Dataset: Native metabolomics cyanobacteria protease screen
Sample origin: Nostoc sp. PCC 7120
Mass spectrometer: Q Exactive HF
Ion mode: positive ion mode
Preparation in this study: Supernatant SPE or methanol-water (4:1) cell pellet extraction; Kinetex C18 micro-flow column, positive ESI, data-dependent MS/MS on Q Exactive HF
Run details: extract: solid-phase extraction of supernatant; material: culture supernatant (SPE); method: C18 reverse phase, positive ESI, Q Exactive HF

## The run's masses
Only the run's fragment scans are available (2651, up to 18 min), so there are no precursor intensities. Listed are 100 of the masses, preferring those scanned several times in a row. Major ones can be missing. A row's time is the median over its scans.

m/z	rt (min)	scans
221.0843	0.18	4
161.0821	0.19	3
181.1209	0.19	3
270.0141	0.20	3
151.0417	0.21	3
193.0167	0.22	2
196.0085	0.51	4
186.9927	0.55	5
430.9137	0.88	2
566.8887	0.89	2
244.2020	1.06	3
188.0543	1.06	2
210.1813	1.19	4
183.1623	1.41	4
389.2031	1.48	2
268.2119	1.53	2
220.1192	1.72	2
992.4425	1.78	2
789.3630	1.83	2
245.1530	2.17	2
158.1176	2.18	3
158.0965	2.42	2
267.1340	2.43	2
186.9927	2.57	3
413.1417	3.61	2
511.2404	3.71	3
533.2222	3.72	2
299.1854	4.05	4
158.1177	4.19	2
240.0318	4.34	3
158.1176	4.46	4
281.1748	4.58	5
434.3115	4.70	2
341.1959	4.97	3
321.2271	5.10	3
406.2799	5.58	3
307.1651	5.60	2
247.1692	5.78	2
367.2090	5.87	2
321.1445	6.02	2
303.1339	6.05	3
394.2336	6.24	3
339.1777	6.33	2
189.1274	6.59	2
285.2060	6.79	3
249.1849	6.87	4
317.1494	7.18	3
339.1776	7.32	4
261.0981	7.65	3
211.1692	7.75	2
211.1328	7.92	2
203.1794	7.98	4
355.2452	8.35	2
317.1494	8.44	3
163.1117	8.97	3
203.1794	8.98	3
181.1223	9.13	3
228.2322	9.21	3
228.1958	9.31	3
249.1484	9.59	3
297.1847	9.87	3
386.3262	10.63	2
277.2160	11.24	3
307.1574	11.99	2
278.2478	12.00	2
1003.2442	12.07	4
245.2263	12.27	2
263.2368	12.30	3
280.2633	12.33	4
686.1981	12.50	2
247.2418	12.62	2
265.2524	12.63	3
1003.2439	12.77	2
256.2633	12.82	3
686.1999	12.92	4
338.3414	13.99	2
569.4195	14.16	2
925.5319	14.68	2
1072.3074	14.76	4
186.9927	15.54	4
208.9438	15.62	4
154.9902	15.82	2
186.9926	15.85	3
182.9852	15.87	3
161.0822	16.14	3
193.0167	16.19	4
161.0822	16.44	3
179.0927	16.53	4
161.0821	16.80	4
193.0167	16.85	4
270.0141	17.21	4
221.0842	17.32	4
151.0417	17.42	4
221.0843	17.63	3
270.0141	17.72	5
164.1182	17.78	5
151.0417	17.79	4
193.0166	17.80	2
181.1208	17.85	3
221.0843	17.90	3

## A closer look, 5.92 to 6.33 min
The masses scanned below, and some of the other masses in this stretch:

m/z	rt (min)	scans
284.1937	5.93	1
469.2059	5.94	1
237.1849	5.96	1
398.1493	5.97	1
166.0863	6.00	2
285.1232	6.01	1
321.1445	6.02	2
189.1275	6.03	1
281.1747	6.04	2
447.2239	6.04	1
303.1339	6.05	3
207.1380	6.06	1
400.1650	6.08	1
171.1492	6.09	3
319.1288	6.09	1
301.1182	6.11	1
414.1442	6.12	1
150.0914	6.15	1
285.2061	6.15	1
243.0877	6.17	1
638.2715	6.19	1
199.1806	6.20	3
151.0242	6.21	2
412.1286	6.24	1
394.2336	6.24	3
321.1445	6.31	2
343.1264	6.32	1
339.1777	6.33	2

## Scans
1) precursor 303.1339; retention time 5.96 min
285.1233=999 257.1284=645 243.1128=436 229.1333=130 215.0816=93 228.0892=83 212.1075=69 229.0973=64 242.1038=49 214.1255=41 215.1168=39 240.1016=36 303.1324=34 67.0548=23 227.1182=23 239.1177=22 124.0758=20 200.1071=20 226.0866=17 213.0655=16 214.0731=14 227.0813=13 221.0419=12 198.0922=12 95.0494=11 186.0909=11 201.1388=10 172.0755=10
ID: Composition C16H19N2O4+; not identified further.
Fragment ions:
303.1324 precursor
285.1233 C16H17N2O3+ loss of H2O
257.1284 C15H17N2O2+ loss of CH2O2
243.1128 C14H15N2O2+ loss of C2H4O2
229.1333 C14H17N2O+ loss of C2H2O3
229.0973 C13H13N2O2+ loss of C3H6O2
215.0816 C12H11N2O2+ loss of C4H8O2
212.1075 C14H14NO+ loss of C2H5NO3

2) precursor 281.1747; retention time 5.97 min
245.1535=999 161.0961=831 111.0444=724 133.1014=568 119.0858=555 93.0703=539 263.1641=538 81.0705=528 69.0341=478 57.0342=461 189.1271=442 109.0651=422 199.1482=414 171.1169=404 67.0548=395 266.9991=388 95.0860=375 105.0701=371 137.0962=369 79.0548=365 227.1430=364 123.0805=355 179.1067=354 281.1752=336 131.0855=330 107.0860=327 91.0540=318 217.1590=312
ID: Composition C16H25O4+; not identified further.
Fragment ions:
281.1752 precursor
263.1641 C16H23O3+ loss of H2O
245.1535 C16H21O2+ loss of 2 H2O
227.1430 C16H19O+ loss of 3 H2O
217.1590 C15H21O+ loss of CH2O2 + H2O
199.1482 C15H19+
189.1271 C13H17O+ loss of C3H8O3
179.1067 C11H15O2+
171.1169 C13H15+
161.0961 C11H13O+
137.0962 C9H13O+
133.1014 C10H13+
131.0855 C10H11+
123.0805 C8H11O+
119.0858 C9H11+
111.0444 C6H7O2+
109.0651 C7H9O+
107.0860 C8H11+
105.0701 C8H9+
95.0860 C7H11+
93.0703 C7H9+
91.0540 C7H7+
81.0705 C6H9+
79.0548 C6H7+
69.0341 C4H5O+
67.0548 C5H7+
57.0342 C3H5O+

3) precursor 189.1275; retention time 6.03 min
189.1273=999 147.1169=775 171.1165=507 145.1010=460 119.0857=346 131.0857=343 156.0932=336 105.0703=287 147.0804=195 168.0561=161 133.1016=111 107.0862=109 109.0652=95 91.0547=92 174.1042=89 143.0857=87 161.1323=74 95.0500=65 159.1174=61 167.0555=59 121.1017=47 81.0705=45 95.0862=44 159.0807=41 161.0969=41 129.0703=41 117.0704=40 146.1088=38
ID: Composition C13H17O+; not identified further.
Fragment ions:
189.1273 precursor
174.1042 C12H14O+•
171.1165 C13H15+ loss of H2O
161.1323 C12H17+ loss of CO
161.0969 C11H13O+ loss of C2H4
159.1174 C12H15+ loss of CH2O
159.0807 C11H11O+ loss of C2H6
156.0932 C12H12+•
147.1169 C11H15+ loss of C2H2O
147.0804 C10H11O+ loss of C3H6
145.1010 C11H13+ loss of C2H4O
143.0857 C11H11+ loss of C2H6O
133.1016 C10H13+ loss of C3H4O
131.0857 C10H11+ loss of C3H6O
129.0703 C10H9+ loss of C3H8O
121.1017 C9H13+ loss of C4H4O
119.0857 C9H11+ loss of C4H6O
117.0704 C9H9+ loss of C4H8O
109.0652 C7H9O+ loss of C6H8
107.0862 C8H11+ loss of C5H6O
105.0703 C8H9+ loss of C5H8O
95.0862 C7H11+ loss of C6H6O
95.0500 C6H7O+ loss of C7H10
91.0547 C7H7+ loss of C6H10O
81.0705 C6H9+

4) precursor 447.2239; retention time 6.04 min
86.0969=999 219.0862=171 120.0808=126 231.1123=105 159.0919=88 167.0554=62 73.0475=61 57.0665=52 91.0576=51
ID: Fragments with one fitting formula: 159.0919 C10H11N2+, 120.0808 C8H10N+, 86.0969 C5H12N+. Formula candidates: C22H31N4O6+ 0.32. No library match.

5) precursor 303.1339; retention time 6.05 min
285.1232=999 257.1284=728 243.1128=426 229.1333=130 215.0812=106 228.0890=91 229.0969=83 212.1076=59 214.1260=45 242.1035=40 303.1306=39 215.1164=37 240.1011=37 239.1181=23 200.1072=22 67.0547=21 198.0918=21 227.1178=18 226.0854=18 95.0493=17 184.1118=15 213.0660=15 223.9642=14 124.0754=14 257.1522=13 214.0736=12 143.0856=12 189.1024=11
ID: Composition C16H19N2O4+; not identified further.
Fragment ions:
285.1232 C16H17N2O3+ loss of H2O
257.1284 C15H17N2O2+ loss of CH2O2
243.1128 C14H15N2O2+ loss of C2H4O2
229.1333 C14H17N2O+ loss of C2H2O3
229.0969 C13H13N2O2+ loss of C3H6O2
215.0812 C12H11N2O2+ loss of C4H8O2
212.1076 C14H14NO+ loss of C2H5NO3

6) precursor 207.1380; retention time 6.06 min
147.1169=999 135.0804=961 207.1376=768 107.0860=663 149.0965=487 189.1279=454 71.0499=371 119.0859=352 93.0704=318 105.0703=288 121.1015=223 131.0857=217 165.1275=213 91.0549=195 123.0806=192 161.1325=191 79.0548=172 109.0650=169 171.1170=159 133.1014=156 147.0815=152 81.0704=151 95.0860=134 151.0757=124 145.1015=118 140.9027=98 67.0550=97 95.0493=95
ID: Composition C13H19O2+; not identified further.
Fragment ions:
207.1376 precursor
189.1279 C13H17O+ loss of H2O
171.1170 C13H15+ loss of 2 H2O
165.1275 C11H17O+ loss of C2H2O
161.1325 C12H17+ loss of CH2O2
151.0757 C9H11O2+ loss of C4H8
149.0965 C10H13O+ loss of C3H6O
147.1169 C11H15+ loss of C2H4O2
147.0815 C10H11O+ loss of C3H8O
145.1015 C11H13+ loss of C2H6O2
135.0804 C9H11O+ loss of C4H8O
133.1014 C10H13+ loss of C3H6O2
131.0857 C10H11+ loss of C3H8O2
123.0806 C8H11O+ loss of C5H8O
121.1015 C9H13+ loss of C4H6O2
119.0859 C9H11+ loss of C4H8O2
109.0650 C7H9O+ loss of C6H10O
107.0860 C8H11+
105.0703 C8H9+
95.0860 C7H11+
95.0493 C6H7O+
93.0704 C7H9+
91.0549 C7H7+
81.0704 C6H9+
79.0548 C6H7+
71.0499 C4H7O+
67.0550 C5H7+

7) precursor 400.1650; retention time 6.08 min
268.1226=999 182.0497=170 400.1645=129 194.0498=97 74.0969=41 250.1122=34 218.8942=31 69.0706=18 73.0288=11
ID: Ion C16H26N5O5S+, likely [M+H]+ of C16H25N5O5S; structure open.
Possible structures for C16H25N5O5S [M+H]+ (probability):
0.46 CSc1nc(NCCC(C)CO)c2ncn(C3OC(CO)C(O)C3O)c2n1
0.54 not listed
Fragment ions:
400.1645 precursor
268.1226 C11H18N5OS+
194.0498 C7H8N5S+
182.0497 C6H8N5S+
74.0969 C4H12N+

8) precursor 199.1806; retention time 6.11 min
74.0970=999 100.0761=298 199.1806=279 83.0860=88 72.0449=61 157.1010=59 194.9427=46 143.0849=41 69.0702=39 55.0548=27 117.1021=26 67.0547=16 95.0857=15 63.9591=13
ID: Ion C11H23N2O+, likely [M+H]+ of C11H22N2O; structure open.
Possible structures for C11H22N2O [M+H]+ (probability):
0.20 3-cyclohexyl-1,1-diethylurea, CCN(CC)C(=O)NC1CCCCC1
0.80 not listed
Fragment ions:
199.1806 precursor
100.0761 C5H10NO+ loss of C6H13N
83.0860 C6H11+
74.0970 C4H12N+
72.0449 C3H6NO+

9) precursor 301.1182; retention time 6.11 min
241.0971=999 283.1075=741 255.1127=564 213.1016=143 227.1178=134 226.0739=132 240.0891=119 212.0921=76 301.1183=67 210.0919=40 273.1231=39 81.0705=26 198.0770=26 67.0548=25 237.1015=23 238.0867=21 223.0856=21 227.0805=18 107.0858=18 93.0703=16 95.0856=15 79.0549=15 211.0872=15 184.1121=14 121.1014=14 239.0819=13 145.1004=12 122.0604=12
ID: Composition C16H17N2O4+; not identified further.
Fragment ions:
301.1183 precursor
283.1075 C16H15N2O3+ loss of H2O
255.1127 C15H15N2O2+ loss of CH2O2
241.0971 C14H13N2O2+ loss of C2H4O2
240.0891 C14H12N2O2+•
227.1178 C14H15N2O+ loss of C2H2O3
226.0739 C13H10N2O2+•
212.0921 C10H14NO4+ loss of C6H3N

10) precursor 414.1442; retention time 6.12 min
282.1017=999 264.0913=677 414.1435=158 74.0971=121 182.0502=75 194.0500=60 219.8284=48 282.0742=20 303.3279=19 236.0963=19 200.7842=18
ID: Mass differences fit C5H8O4 to 282.1017. Fragments with one fitting formula: 74.0971 C4H12N+. Formula candidates: C15H30NO8P2+ 0.13. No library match.

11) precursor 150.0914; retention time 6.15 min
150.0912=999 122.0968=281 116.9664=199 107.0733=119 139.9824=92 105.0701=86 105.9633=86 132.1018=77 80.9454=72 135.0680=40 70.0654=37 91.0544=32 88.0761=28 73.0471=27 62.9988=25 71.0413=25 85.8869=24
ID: Ion C9H12NO+, likely [M+H]+ of C9H11NO; structure open.
Fragment ions:
150.0912 precursor
135.0680 C8H9NO+•
122.0968 C8H12N+ loss of CO
107.0733 C7H9N+•
105.0701 C8H9+ loss of CH3NO
91.0544 C7H7+ loss of C2H5NO
70.0654 C4H8N+ loss of C5H4O

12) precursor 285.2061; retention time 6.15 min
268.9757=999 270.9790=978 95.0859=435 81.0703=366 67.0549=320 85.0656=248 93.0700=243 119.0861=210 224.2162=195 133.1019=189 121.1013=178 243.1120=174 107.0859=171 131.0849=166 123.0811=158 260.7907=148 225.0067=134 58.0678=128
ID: Ion formula probably C16H29O4+.

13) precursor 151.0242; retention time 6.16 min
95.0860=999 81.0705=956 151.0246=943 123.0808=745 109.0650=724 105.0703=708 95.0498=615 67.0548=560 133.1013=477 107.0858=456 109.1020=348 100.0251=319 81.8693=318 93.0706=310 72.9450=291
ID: Ion formula probably C4H7O6+. May be an in-source fragment. Some main peaks are unassigned, so the spectrum may be mixed.

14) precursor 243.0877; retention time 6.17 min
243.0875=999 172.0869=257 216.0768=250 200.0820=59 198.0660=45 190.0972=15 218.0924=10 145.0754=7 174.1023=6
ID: lumichrome, C12H10N4O2, [M+H]+, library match (level 2). SMILES Cc1cc2nc3nc(O)nc(O)c3nc2cc1C.
Fragment ions:
243.0875 precursor
216.0768 C11H10N3O2+ loss of HCN
200.0820 C11H10N3O+ loss of HNCO
198.0660 C11H8N3O+ loss of CH3NO
172.0869 C10H10N3+ loss of C2HNO2

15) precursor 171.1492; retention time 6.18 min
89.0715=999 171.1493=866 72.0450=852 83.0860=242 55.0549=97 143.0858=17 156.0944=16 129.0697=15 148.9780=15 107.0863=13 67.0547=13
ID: Ion C9H19N2O+, likely [M+H]+ of C9H18N2O; structure open.
Possible structures for C9H18N2O [M+H]+ (probability):
0.28 3-Cyclohexyl-1,1-dimethylurea, CN(C)C(=O)NC1CCCCC1
0.72 not listed
Fragment ions:
171.1493 precursor
89.0715 C3H9N2O+ loss of C6H10
83.0860 C6H11+ loss of C3H8N2O
72.0450 C3H6NO+ loss of C6H13N
55.0549 C4H7+

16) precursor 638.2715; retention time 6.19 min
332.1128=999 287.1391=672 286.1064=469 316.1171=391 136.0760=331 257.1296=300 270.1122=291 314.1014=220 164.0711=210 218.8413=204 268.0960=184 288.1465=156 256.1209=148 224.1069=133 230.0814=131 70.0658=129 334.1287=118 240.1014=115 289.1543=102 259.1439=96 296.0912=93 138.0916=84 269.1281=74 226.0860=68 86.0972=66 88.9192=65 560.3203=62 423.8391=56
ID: Fragments with one fitting formula: 138.0916 C8H12NO+, 136.0760 C8H10NO+. Formula: undetermined. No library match.

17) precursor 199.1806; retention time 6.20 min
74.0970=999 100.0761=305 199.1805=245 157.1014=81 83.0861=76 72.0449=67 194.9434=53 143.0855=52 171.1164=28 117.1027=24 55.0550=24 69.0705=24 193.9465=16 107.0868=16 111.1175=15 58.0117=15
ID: Ion C11H23N2O+, likely [M+H]+ of C11H22N2O; structure open.
Possible structures for C11H22N2O [M+H]+ (probability):
0.20 3-cyclohexyl-1,1-diethylurea, CCN(CC)C(=O)NC1CCCCC1
0.80 not listed
Fragment ions:
199.1805 precursor
100.0761 C5H10NO+ loss of C6H13N
83.0861 C6H11+
74.0970 C4H12N+
72.0449 C3H6NO+

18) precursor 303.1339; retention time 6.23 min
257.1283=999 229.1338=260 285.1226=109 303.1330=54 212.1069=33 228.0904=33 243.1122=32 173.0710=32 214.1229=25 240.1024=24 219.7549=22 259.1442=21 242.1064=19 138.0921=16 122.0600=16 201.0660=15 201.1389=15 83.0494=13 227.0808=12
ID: Composition C16H19N2O4+; not identified further.
Fragment ions:
303.1330 precursor
257.1283 C15H17N2O2+ loss of CH2O2
229.1338 C14H17N2O+ loss of C2H2O3

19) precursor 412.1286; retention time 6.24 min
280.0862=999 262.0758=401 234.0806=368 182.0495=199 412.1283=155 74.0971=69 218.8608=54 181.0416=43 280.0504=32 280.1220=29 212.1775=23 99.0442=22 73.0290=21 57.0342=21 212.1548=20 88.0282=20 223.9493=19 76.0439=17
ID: Ion C16H22N5O6S+, likely [M+H]+ of C16H21N5O6S; structure open.
Possible structures for C16H21N5O6S [M+H]+ (probability):
0.15 CSc1nc(NCC=C(C)C(=O)O)c2ncn(C3OC(CO)C(O)C3O)c2n1 (in silico)
0.85 not listed
Fragment ions:
412.1283 precursor
74.0971 C4H12N+

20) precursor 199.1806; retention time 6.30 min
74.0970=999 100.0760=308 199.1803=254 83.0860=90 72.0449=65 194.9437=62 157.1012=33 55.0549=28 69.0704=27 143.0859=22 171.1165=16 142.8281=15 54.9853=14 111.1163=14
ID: Ion C11H23N2O+, likely [M+H]+ of C11H22N2O; structure open.
Possible structures for C11H22N2O [M+H]+ (probability):
0.20 3-cyclohexyl-1,1-diethylurea, CCN(CC)C(=O)NC1CCCCC1
0.80 not listed
Fragment ions:
199.1803 precursor
100.0760 C5H10NO+ loss of C6H13N
83.0860 C6H11+
74.0970 C4H12N+
72.0449 C3H6NO+

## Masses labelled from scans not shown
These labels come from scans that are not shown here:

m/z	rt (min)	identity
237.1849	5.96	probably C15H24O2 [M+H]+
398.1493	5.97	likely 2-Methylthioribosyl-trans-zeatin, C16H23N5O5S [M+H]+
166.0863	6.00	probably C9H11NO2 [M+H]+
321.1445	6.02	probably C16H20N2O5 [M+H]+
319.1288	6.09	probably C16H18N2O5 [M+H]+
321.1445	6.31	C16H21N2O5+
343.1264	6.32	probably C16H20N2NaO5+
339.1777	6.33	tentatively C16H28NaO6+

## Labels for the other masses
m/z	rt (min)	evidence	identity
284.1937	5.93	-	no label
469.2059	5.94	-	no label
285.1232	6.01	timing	probably [M+H-2H2O]+ of the molecule that gives 321.1445 (C16H20N2O5)
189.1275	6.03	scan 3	C13H17O+
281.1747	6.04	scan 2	C16H25O4+
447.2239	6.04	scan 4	no label
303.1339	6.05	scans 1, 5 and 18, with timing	probably [M+H-H2O]+ of the molecule that gives 321.1445 (C16H20N2O5)
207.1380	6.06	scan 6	C13H19O2+
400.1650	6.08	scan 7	probably C16H25N5O5S [M+H]+
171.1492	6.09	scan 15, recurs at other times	probably C9H18N2O [M+H]+ (perhaps background, or a peak's tail)
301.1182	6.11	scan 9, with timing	probably [M+H-H2O]+ of the molecule that gives 319.1288 (C16H18N2O5)
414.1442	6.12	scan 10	no label
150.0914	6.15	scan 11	probably C9H11NO [M+H]+
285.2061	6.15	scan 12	tentatively C16H29O4+
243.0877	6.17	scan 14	putatively lumichrome, C12H10N4O2 [M+H]+
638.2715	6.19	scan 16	no label
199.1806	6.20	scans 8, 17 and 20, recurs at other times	probably C11H22N2O [M+H]+ (perhaps background, or a peak's tail)
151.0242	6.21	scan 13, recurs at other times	tentatively C4H7O6+ (the spectrum may be mixed) (perhaps background, or a peak's tail)
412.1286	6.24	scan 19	probably C16H21N5O6S [M+H]+
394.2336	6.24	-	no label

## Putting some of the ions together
- At 6.02 min, 3 masses probably come from one molecule, C16H20N2O5: 321.1445 [M+H]+, 303.1339 [M+H-H2O]+ and 285.1232 [M+H-2H2O]+.
- At 6.09 min, 2 masses probably come from one molecule, C16H18N2O5: 319.1288 [M+H]+ and 301.1182 [M+H-H2O]+.